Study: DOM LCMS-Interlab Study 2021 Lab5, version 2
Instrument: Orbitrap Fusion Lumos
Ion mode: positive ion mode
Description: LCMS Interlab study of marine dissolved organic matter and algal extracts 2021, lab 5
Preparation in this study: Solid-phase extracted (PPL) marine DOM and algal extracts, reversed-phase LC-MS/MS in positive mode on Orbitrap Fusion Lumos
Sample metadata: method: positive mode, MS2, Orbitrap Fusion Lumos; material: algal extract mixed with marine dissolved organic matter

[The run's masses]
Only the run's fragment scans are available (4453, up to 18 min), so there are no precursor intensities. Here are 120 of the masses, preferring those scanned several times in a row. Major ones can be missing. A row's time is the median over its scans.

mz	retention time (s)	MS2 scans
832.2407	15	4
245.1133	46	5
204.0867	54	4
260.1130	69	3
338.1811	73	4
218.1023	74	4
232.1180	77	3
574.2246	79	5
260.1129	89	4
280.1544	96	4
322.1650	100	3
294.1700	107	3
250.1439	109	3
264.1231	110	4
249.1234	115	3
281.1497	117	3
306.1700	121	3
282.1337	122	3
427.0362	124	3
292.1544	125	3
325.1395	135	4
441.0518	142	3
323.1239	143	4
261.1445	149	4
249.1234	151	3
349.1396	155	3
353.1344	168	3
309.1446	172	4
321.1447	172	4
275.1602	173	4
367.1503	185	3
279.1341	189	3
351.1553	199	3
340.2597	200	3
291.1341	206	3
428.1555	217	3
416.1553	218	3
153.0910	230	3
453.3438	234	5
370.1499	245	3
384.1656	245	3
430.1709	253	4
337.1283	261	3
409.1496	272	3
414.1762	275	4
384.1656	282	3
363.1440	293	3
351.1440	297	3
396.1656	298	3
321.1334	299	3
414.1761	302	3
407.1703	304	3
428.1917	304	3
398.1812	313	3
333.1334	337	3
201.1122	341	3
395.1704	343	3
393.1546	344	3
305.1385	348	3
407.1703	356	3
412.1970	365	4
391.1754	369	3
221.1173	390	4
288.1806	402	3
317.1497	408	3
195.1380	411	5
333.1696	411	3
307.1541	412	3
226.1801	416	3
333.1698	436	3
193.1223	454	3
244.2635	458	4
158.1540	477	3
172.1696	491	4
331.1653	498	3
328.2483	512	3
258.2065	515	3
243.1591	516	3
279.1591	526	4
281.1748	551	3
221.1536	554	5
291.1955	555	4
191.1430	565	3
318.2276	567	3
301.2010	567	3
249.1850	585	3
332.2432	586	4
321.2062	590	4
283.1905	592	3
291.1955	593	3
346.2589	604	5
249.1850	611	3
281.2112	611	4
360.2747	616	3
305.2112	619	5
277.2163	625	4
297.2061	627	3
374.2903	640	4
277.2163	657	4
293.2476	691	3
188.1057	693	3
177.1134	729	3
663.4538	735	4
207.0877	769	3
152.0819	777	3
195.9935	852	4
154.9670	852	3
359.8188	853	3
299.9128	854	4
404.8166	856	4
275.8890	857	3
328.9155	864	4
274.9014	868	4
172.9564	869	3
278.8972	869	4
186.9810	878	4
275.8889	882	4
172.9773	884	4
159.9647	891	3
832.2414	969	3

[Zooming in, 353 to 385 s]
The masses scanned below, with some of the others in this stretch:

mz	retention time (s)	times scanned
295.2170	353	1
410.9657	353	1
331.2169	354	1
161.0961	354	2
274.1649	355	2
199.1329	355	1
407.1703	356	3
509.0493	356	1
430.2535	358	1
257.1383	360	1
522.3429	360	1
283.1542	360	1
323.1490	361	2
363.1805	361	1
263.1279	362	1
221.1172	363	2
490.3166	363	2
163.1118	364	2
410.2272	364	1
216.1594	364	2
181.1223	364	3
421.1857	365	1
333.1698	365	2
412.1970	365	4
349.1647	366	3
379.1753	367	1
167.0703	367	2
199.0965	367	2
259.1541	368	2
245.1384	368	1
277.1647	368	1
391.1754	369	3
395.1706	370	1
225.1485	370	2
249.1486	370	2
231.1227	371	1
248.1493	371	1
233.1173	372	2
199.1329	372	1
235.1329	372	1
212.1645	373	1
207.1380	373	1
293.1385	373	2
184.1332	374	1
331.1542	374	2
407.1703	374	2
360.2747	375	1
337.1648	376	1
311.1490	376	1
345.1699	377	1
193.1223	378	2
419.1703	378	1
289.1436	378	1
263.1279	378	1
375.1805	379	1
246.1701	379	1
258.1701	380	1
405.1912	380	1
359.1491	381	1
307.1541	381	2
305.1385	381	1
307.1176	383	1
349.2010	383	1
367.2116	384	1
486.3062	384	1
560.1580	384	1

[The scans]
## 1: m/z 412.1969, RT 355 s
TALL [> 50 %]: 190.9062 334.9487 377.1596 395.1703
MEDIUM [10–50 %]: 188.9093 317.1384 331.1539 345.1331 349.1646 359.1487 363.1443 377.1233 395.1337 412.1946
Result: Likely formula C20H26O8 ([M+NH4]+, ion C20H30NO8+).
Assigned peaks:
317.1384: C18H21O5+
331.1539: C19H23O5+
345.1331: C19H21O6+
349.1646: C19H25O6+
359.1487: C20H23O6+
363.1443: C19H23O7+
377.1596: C20H25O7+
395.1703: C20H27O8+
412.1946: precursor

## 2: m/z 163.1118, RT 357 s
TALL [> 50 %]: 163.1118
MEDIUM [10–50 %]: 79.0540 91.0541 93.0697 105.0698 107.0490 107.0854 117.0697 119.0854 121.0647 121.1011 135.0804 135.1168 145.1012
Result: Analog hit: Dihydrojasmonic Acid | CCCCCC1C(=O)CCC1CC(=O)O | [M+H-2H2O]+ | delta -14.0157 | -CH2. That gives C11H15O+. Treat the relationship as a lead only.
Assigned peaks:
79.0540: C6H7+
91.0541: C7H7+
93.0697: C7H9+
105.0698: C8H9+
107.0490: C7H7O+
107.0854: C8H11+
117.0697: C9H9+
119.0854: C9H11+
121.0647: C8H9O+
121.1011: C9H13+
135.0804: C9H11O+
135.1168: C10H15+
145.1012: C11H13+
163.1118: precursor

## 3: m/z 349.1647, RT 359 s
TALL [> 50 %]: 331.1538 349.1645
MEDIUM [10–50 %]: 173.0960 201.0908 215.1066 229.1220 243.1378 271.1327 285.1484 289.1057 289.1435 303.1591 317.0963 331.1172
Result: Likely formula C19H24O6 ([M+H]+, ion C19H25O6+).
Assigned peaks:
173.0960: C12H13O+
201.0908: C13H13O2+
215.1066: C14H15O2+
229.1220: C15H17O2+
243.1378: C16H19O2+
271.1327: C17H19O3+
285.1484: C18H21O3+
289.1057: C16H17O5+
289.1435: C17H21O4+
303.1591: C18H23O4+
331.1538: C19H23O5+
349.1645: precursor

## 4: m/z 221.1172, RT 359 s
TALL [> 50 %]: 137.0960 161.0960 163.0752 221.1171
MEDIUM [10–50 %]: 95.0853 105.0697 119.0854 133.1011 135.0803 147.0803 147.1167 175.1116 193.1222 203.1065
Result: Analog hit: Eremofortin B | CC(C)=C1CC2(C)C(=CC1=O)C1OC1C(O)C2C | [M+H]+ | delta -28.0313 | -C2H4. So [M+H]+ of C13H16O3. The link is tentative.
Assigned peaks:
95.0853: C7H11+
105.0697: C8H9+
119.0854: C9H11+
133.1011: C10H13+
135.0803: C9H11O+
137.0960: C9H13O+
147.0803: C10H11O+
147.1167: C11H15+
161.0960: C11H13O+
163.0752: C10H11O2+
175.1116: C12H15O+
193.1222: C12H17O2+
203.1065: C13H15O2+
221.1171: precursor

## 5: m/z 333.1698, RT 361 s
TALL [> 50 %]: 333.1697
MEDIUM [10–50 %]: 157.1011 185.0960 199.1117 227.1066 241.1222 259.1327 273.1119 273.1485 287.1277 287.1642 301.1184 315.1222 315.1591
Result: Composition C19H25O5+; not identified further.
Assigned peaks:
157.1011: C12H13+
185.0960: C13H13O+
199.1117: C14H15O+
227.1066: C15H15O2+
241.1222: C16H17O2+
259.1327: C16H19O3+
273.1119: C16H17O4+
273.1485: C17H21O3+
287.1277: C17H19O4+
287.1642: C18H23O3+
315.1591: C19H23O4+
333.1697: precursor

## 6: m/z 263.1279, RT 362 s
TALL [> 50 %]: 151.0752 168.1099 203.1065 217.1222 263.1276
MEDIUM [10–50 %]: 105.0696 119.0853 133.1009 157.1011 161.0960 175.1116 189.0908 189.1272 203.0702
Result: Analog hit: Terrecyclic Acid | C=C1C(=O)CC2C3CCC(C(=O)O)C12CC3(C)C | [M+H]+ | delta +13.9793 | +O -H2. Formula C15H18O4, [M+H]+. The scaffold is a hypothesis.
Assigned peaks:
105.0696: C8H9+
119.0853: C9H11+
133.1009: C10H13+
151.0752: C9H11O2+
157.1011: C12H13+
161.0960: C11H13O+
175.1116: C12H15O+
189.0908: C12H13O2+
189.1272: C13H17O+
203.1065: C13H15O2+
217.1222: C14H17O2+
263.1276: precursor

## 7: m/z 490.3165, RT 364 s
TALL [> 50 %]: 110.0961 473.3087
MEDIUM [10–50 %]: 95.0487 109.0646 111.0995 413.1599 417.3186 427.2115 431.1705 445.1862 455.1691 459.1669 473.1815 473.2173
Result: Composition C28H44NO6+; not identified further. A better scan would help confirm this. Some main peaks are unassigned, so the spectrum may be mixed.

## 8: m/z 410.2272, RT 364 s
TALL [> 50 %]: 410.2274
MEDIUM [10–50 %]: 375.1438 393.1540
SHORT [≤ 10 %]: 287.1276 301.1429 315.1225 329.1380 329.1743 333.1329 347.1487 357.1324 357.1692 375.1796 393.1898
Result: No confident match or formula.

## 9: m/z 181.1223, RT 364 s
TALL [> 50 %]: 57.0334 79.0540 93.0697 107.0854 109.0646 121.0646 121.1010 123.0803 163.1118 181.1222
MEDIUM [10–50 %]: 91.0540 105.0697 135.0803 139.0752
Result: Composition C11H17O2+; not identified further.
Assigned peaks:
57.0334: C3H5O+
79.0540: C6H7+
91.0540: C7H7+
93.0697: C7H9+
105.0697: C8H9+
107.0854: C8H11+
109.0646: C7H9O+
121.0646: C8H9O+
121.1010: C9H13+
123.0803: C8H11O+
135.0803: C9H11O+
139.0752: C8H11O2+
163.1118: C11H15O+
181.1222: precursor

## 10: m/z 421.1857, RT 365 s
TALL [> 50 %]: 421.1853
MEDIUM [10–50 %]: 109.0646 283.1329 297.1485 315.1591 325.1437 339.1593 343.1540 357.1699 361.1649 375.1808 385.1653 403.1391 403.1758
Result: Likely formula C22H28O8 ([M+H]+, ion C22H29O8+).
Assigned peaks:
109.0646: C7H9O+
283.1329: C18H19O3+
297.1485: C19H21O3+
315.1591: C19H23O4+
325.1437: C20H21O4+
339.1593: C21H23O4+
343.1540: C20H23O5+
357.1699: C21H25O5+
361.1649: C20H25O6+
421.1853: precursor

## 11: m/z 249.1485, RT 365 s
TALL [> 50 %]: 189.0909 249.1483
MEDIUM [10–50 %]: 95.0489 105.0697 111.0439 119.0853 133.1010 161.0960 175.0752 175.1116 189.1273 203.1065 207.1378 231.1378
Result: Likely formula C15H20O3 ([M+H]+, ion C15H21O3+).
Assigned peaks:
95.0489: C6H7O+
105.0697: C8H9+
111.0439: C6H7O2+
119.0853: C9H11+
133.1010: C10H13+
161.0960: C11H13O+
175.0752: C11H11O2+
175.1116: C12H15O+
189.0909: C12H13O2+
189.1273: C13H17O+
203.1065: C13H15O2+
207.1378: C13H19O2+
231.1378: C15H19O2+
249.1483: precursor
Ranked candidates for C15H20O3 [M+H]+:
parthenolide, C=C1C(=O)OC2C1CCC(C)=CCCC1(C)OC21, p=12%
CC1=CCCC2(C)OC2CC2=C(C)C(=O)OC2C1, p=3%
CC1=CCC2=C(C)C(=O)OC2OCC(C)=CCC1, p=3%
other, p=82%

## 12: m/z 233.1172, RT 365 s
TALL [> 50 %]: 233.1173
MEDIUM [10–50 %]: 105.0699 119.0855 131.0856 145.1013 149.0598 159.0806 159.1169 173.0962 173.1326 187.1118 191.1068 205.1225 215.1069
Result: Composition C14H17O3+; not identified further.
Assigned peaks:
105.0699: C8H9+
119.0855: C9H11+
131.0856: C10H11+
145.1013: C11H13+
149.0598: C9H9O2+
159.0806: C11H11O+
159.1169: C12H15+
173.0962: C12H13O+
187.1118: C13H15O+
191.1068: C12H15O2+
205.1225: C13H17O2+
215.1069: C14H15O2+
233.1173: precursor

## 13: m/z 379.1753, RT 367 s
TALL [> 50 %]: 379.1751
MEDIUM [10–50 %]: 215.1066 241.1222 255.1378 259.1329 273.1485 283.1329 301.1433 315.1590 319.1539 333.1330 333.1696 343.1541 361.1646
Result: Likely formula C20H26O7 ([M+H]+, ion C20H27O7+).
Assigned peaks:
215.1066: C14H15O2+
241.1222: C16H17O2+
255.1378: C17H19O2+
259.1329: C16H19O3+
273.1485: C17H21O3+
283.1329: C18H19O3+
301.1433: C18H21O4+
315.1590: C19H23O4+
319.1539: C18H23O5+
333.1330: C18H21O6+
333.1696: C19H25O5+
343.1541: C20H23O5+
361.1646: C20H25O6+
379.1751: precursor

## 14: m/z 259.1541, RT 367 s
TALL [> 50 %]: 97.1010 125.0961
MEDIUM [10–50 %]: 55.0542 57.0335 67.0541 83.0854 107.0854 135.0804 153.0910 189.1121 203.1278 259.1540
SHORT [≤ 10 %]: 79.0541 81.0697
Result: Composition C13H23O5+; not identified further.
Assigned peaks:
55.0542: C4H7+
57.0335: C3H5O+
67.0541: C5H7+
79.0541: C6H7+
81.0697: C6H9+
83.0854: C6H11+
97.1010: C7H13+
107.0854: C8H11+
125.0961: C8H13O+
135.0804: C9H11O+
153.0910: C9H13O2+
189.1121: C9H17O4+
203.1278: C10H19O4+
259.1540: precursor

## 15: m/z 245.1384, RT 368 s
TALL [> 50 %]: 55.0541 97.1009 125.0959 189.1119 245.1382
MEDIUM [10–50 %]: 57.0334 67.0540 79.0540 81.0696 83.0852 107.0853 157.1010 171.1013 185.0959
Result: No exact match. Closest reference: Diethyl 2-methyl-3-oxosuccinate, CCOC(=O)C(=O)C(C)C(=O)OCC ([M+H]+ 203.0914), shifted by +42.0470 (+C3H6). That gives C12H20O5 ([M+H]+). The formula is firmer than the structure.
Assigned peaks:
55.0541: C4H7+
57.0334: C3H5O+
67.0540: C5H7+
79.0540: C6H7+
81.0696: C6H9+
83.0852: C6H11+
97.1009: C7H13+
107.0853: C8H11+
125.0959: C8H13O+
171.1013: C9H15O3+
189.1119: C9H17O4+
245.1382: precursor

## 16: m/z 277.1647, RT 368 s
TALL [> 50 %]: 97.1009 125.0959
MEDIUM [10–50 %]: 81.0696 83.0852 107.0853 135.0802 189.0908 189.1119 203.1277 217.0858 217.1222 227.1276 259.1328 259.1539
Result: Likely formula C13H24O6 ([M+H]+, ion C13H25O6+).
Assigned peaks:
81.0696: C6H9+
83.0852: C6H11+
97.1009: C7H13+
107.0853: C8H11+
125.0959: C8H13O+
135.0802: C9H11O+
189.0908: C12H13O2+
189.1119: C9H17O4+
203.1277: C10H19O4+
227.1276: C12H19O4+
259.1539: C13H23O5+
Ranked candidates for C13H24O6 [M+H]+:
9-O-(2,3-dihydroxypropyl) 1-O-methyl nonanedioate, COC(=O)CCCCCCCC(=O)OCC(O)CO (in silico), p=7%
other, p=93%

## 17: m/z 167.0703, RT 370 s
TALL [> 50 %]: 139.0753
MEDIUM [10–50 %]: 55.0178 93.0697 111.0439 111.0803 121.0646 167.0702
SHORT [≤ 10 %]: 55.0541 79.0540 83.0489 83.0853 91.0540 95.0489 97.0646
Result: Composition C9H11O3+; not identified further.
Assigned peaks:
55.0178: C3H3O+
55.0541: C4H7+
79.0540: C6H7+
83.0489: C5H7O+
83.0853: C6H11+
91.0540: C7H7+
93.0697: C7H9+
95.0489: C6H7O+
97.0646: C6H9O+
111.0439: C6H7O2+
111.0803: C7H11O+
121.0646: C8H9O+
139.0753: C8H11O2+
167.0702: precursor

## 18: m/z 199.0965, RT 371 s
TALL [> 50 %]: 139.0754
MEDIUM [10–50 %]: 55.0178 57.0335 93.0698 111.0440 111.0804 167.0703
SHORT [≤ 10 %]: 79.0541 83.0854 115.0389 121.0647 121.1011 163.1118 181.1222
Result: Composition C10H15O4+; not identified further.
Assigned peaks:
55.0178: C3H3O+
57.0335: C3H5O+
79.0541: C6H7+
83.0854: C6H11+
93.0698: C7H9+
111.0440: C6H7O2+
111.0804: C7H11O+
121.0647: C8H9O+
139.0754: C8H11O2+
167.0703: C9H11O3+

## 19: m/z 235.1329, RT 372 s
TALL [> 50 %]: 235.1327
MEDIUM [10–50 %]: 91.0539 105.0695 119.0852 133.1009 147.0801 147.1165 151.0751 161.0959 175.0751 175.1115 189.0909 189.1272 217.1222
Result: Level 3: related to the [M+H-H2O]+ ion of artemisinin, CC1CCC2C(C)C(=O)OC3OC4(C)CCC1C32OO4, with -CH2O (-30.0106 Da). That gives C14H19O3+. The scaffold is a hypothesis.
Assigned peaks:
91.0539: C7H7+
105.0695: C8H9+
119.0852: C9H11+
133.1009: C10H13+
147.0801: C10H11O+
147.1165: C11H15+
151.0751: C9H11O2+
161.0959: C11H13O+
175.1115: C12H15O+
189.0909: C12H13O2+
189.1272: C13H17O+
217.1222: C14H17O2+
235.1327: precursor

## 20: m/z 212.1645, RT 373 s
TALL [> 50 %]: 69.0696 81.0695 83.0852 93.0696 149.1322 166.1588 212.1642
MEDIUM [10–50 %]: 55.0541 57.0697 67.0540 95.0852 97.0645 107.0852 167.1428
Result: Level 3: related to the [M+H-H2O]+ ion of Dodecanedioic acid, O=C(O)CCCCCCCCCCC(=O)O, with +HN -O (-0.9840 Da). That gives C12H22NO2+. Treat the relationship as a lead only.
Assigned peaks:
55.0541: C4H7+
57.0697: C4H9+
67.0540: C5H7+
69.0696: C5H9+
81.0695: C6H9+
83.0852: C6H11+
93.0696: C7H9+
95.0852: C7H11+
97.0645: C6H9O+
107.0852: C8H11+
149.1322: C11H17+
166.1588: C11H20N+
167.1428: C11H19O+
212.1642: precursor

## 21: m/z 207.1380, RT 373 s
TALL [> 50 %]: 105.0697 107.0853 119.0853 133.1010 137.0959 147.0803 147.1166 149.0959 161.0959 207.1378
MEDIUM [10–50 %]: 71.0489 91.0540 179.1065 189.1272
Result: Composition C13H19O2+; not identified further.
Assigned peaks:
71.0489: C4H7O+
91.0540: C7H7+
105.0697: C8H9+
107.0853: C8H11+
119.0853: C9H11+
133.1010: C10H13+
137.0959: C9H13O+
147.0803: C10H11O+
147.1166: C11H15+
149.0959: C10H13O+
161.0959: C11H13O+
179.1065: C11H15O2+
189.1272: C13H17O+
207.1378: precursor

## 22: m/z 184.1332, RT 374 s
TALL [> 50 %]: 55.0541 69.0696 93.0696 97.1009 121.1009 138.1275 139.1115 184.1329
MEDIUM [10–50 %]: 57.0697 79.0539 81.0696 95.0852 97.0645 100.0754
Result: Composition C10H18NO2+; not identified further.
Assigned peaks:
55.0541: C4H7+
57.0697: C4H9+
69.0696: C5H9+
79.0539: C6H7+
81.0696: C6H9+
93.0696: C7H9+
95.0852: C7H11+
97.0645: C6H9O+
97.1009: C7H13+
100.0754: C5H10NO+
121.1009: C9H13+
138.1275: C9H16N+
139.1115: C9H15O+
184.1329: precursor

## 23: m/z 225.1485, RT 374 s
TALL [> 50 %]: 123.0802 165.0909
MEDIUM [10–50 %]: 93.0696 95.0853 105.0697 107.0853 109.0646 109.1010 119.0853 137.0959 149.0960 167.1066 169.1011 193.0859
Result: Composition C13H21O3+; not identified further.
Assigned peaks:
93.0696: C7H9+
95.0853: C7H11+
105.0697: C8H9+
107.0853: C8H11+
109.0646: C7H9O+
109.1010: C8H13+
119.0853: C9H11+
123.0802: C8H11O+
137.0959: C9H13O+
149.0960: C10H13O+
165.0909: C10H13O2+
167.1066: C10H15O2+

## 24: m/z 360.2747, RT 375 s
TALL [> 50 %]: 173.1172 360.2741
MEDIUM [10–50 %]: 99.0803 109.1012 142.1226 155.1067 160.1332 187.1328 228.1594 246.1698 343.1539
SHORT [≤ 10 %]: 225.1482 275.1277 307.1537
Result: Tentative composition C19H38NO5+.
Assigned peaks:
99.0803: C6H11O+
109.1012: C8H13+
142.1226: C8H16NO+
155.1067: C9H15O2+
160.1332: C8H18NO2+
173.1172: C9H17O3+
187.1328: C10H19O3+
228.1594: C12H22NO3+
246.1698: C12H24NO4+
360.2741: precursor

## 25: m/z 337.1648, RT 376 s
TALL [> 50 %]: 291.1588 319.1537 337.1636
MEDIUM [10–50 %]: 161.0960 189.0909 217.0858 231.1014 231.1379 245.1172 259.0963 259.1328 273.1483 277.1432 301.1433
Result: Likely formula C18H24O6 ([M+H]+, ion C18H25O6+).
Assigned peaks:
161.0960: C11H13O+
189.0909: C12H13O2+
217.0858: C13H13O3+
231.1014: C14H15O3+
231.1379: C15H19O2+
245.1172: C15H17O3+
259.0963: C15H15O4+
259.1328: C16H19O3+
273.1483: C17H21O3+
277.1432: C16H21O4+
291.1588: C17H23O4+
301.1433: C18H21O4+
319.1537: C18H23O5+
337.1636: precursor

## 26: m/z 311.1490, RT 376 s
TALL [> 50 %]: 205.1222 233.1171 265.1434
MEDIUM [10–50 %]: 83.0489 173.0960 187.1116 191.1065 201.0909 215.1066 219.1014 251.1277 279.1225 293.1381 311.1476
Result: Likely formula C16H22O6 ([M+H]+, ion C16H23O6+).
Assigned peaks:
83.0489: C5H7O+
173.0960: C12H13O+
187.1116: C13H15O+
191.1065: C12H15O2+
201.0909: C13H13O2+
205.1222: C13H17O2+
215.1066: C14H15O2+
219.1014: C13H15O3+
233.1171: C14H17O3+
251.1277: C14H19O4+
265.1434: C15H21O4+
279.1225: C15H19O5+
293.1381: C16H21O5+
311.1476: precursor

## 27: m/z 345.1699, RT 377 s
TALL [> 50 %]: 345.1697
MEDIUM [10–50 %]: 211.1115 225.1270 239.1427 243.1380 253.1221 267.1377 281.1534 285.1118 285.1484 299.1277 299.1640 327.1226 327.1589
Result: Composition C20H25O5+; not identified further.
Assigned peaks:
211.1115: C15H15O+
225.1270: C16H17O+
239.1427: C17H19O+
243.1380: C16H19O2+
253.1221: C17H17O2+
267.1377: C18H19O2+
281.1534: C19H21O2+
285.1118: C17H17O4+
285.1484: C18H21O3+
299.1277: C18H19O4+
299.1640: C19H23O3+
327.1589: C20H23O4+
345.1697: precursor

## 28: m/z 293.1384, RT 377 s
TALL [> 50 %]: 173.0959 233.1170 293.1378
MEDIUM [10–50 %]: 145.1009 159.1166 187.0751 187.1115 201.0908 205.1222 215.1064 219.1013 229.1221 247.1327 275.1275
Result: Comes out with scan 26, and the two masses fit one molecule, C16H22O6, as [M+H]+ there and [M+H-H2O]+ here. The ion is then C16H21O5+.
Assigned peaks:
145.1009: C11H13+
159.1166: C12H15+
173.0959: C12H13O+
187.0751: C12H11O2+
187.1115: C13H15O+
201.0908: C13H13O2+
205.1222: C13H17O2+
215.1064: C14H15O2+
219.1013: C13H15O3+
229.1221: C15H17O2+
233.1170: C14H17O3+
247.1327: C15H19O3+
275.1275: C16H19O4+
293.1378: precursor

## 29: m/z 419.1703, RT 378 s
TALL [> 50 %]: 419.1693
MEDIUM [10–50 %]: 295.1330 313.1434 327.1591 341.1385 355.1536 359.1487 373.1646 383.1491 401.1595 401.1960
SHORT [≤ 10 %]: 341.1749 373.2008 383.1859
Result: Composition C22H27O8+; not identified further.
Assigned peaks:
295.1330: C19H19O3+
313.1434: C19H21O4+
327.1591: C20H23O4+
341.1385: C20H21O5+
341.1749: C21H25O4+
355.1536: C21H23O5+
359.1487: C20H23O6+
373.1646: C21H25O6+
383.1491: C22H23O6+
401.1595: C22H25O7+
419.1693: precursor

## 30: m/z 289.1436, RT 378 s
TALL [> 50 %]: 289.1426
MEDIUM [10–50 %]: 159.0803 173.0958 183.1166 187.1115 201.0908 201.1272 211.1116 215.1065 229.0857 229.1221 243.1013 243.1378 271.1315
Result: Composition C17H21O4+; not identified further.
Assigned peaks:
159.0803: C11H11O+
173.0958: C12H13O+
183.1166: C14H15+
187.1115: C13H15O+
201.0908: C13H13O2+
201.1272: C14H17O+
211.1116: C15H15O+
215.1065: C14H15O2+
229.0857: C14H13O3+
229.1221: C15H17O2+
243.1013: C15H15O3+
243.1378: C16H19O2+
271.1315: C17H19O3+
289.1426: precursor

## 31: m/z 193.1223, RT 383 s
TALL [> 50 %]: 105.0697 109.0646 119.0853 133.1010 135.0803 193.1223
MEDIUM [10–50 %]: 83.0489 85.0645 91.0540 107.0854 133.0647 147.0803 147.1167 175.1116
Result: Composition C12H17O2+; not identified further.
Assigned peaks:
83.0489: C5H7O+
85.0645: C5H9O+
91.0540: C7H7+
105.0697: C8H9+
107.0854: C8H11+
109.0646: C7H9O+
119.0853: C9H11+
133.0647: C9H9O+
133.1010: C10H13+
135.0803: C9H11O+
147.0803: C10H11O+
147.1167: C11H15+
175.1116: C12H15O+
193.1223: precursor

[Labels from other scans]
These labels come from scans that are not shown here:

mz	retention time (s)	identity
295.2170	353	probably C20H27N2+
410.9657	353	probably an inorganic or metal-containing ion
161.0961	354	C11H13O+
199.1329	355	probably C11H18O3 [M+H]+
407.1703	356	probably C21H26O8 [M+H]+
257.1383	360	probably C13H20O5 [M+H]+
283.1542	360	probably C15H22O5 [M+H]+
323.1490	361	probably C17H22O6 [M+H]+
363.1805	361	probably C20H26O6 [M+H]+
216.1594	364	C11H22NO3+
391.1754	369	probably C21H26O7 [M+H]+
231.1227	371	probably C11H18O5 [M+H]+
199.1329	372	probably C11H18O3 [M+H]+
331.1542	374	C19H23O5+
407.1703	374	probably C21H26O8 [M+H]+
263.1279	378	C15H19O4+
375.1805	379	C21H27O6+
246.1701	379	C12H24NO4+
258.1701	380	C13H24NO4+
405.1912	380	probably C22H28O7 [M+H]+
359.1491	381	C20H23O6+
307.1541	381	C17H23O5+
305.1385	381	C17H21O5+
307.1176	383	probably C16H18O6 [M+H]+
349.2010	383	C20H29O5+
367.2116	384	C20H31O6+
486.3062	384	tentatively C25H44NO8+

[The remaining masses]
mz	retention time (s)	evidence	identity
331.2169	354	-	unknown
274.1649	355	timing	probably [M+NH4]+ of the molecule that gives 257.1383 (C13H20O5)
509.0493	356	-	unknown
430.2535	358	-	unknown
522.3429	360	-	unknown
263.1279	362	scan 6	probably C15H18O4 [M+H]+
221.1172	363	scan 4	probably C13H16O3 [M+H]+
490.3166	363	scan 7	probably C28H44NO6+ (the spectrum may be mixed)
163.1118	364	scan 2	C11H15O+
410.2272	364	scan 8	unknown
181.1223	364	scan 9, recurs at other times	C11H17O2+ (perhaps background, or a peak's tail)
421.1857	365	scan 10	probably C22H28O8 [M+H]+
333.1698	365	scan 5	C19H25O5+
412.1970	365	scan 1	probably C20H26O8 [M+NH4]+
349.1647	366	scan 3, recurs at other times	probably C19H24O6 [M+H]+ (perhaps background, or a peak's tail)
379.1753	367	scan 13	probably C20H26O7 [M+H]+
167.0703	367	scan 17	C9H11O3+
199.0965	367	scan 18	C10H15O4+
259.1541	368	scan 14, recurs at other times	C13H23O5+ (perhaps background, or a peak's tail)
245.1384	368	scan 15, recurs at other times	probably C12H20O5 [M+H]+ (perhaps background, or a peak's tail)
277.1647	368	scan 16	probably C13H24O6 [M+H]+
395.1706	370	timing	probably [M+H]+ of the molecule that gives 412.1970 (C20H26O8)
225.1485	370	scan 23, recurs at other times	C13H21O3+ (perhaps background, or a peak's tail)
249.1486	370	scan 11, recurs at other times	probably C15H20O3 [M+H]+ (perhaps background, or a peak's tail)
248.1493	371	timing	probably [M+NH4]+ of the molecule that gives 231.1227 (C11H18O5)
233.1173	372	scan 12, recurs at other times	C14H17O3+ (perhaps background, or a peak's tail)
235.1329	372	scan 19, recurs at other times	C14H19O3+ (perhaps background, or a peak's tail)
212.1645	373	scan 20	C12H22NO2+
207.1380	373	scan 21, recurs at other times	C13H19O2+ (perhaps background, or a peak's tail)
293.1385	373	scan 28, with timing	probably [M+H-H2O]+ of the molecule that gives 311.1490 (C16H22O6)
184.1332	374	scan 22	C10H18NO2+
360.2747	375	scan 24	tentatively C19H38NO5+
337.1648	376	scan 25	probably C18H24O6 [M+H]+
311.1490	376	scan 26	probably C16H22O6 [M+H]+
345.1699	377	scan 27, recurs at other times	C20H25O5+ (perhaps background, or a peak's tail)
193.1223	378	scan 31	C12H17O2+
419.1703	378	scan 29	C22H27O8+
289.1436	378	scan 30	C17H21O4+
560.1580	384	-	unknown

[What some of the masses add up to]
- At 360 s, 2 masses probably come from one molecule, C13H20O5: 257.1383 [M+H]+ and 274.1649 [M+NH4]+.
- At 365 s, 2 masses probably come from one molecule, C20H26O8: 412.1970 [M+NH4]+ and 395.1706 [M+H]+.
- At 371 s, 2 masses probably come from one molecule, C11H18O5: 231.1227 [M+H]+ and 248.1493 [M+NH4]+.
- At 376 s, 2 masses probably come from one molecule, C16H22O6: 311.1490 [M+H]+ and 293.1385 [M+H-H2O]+.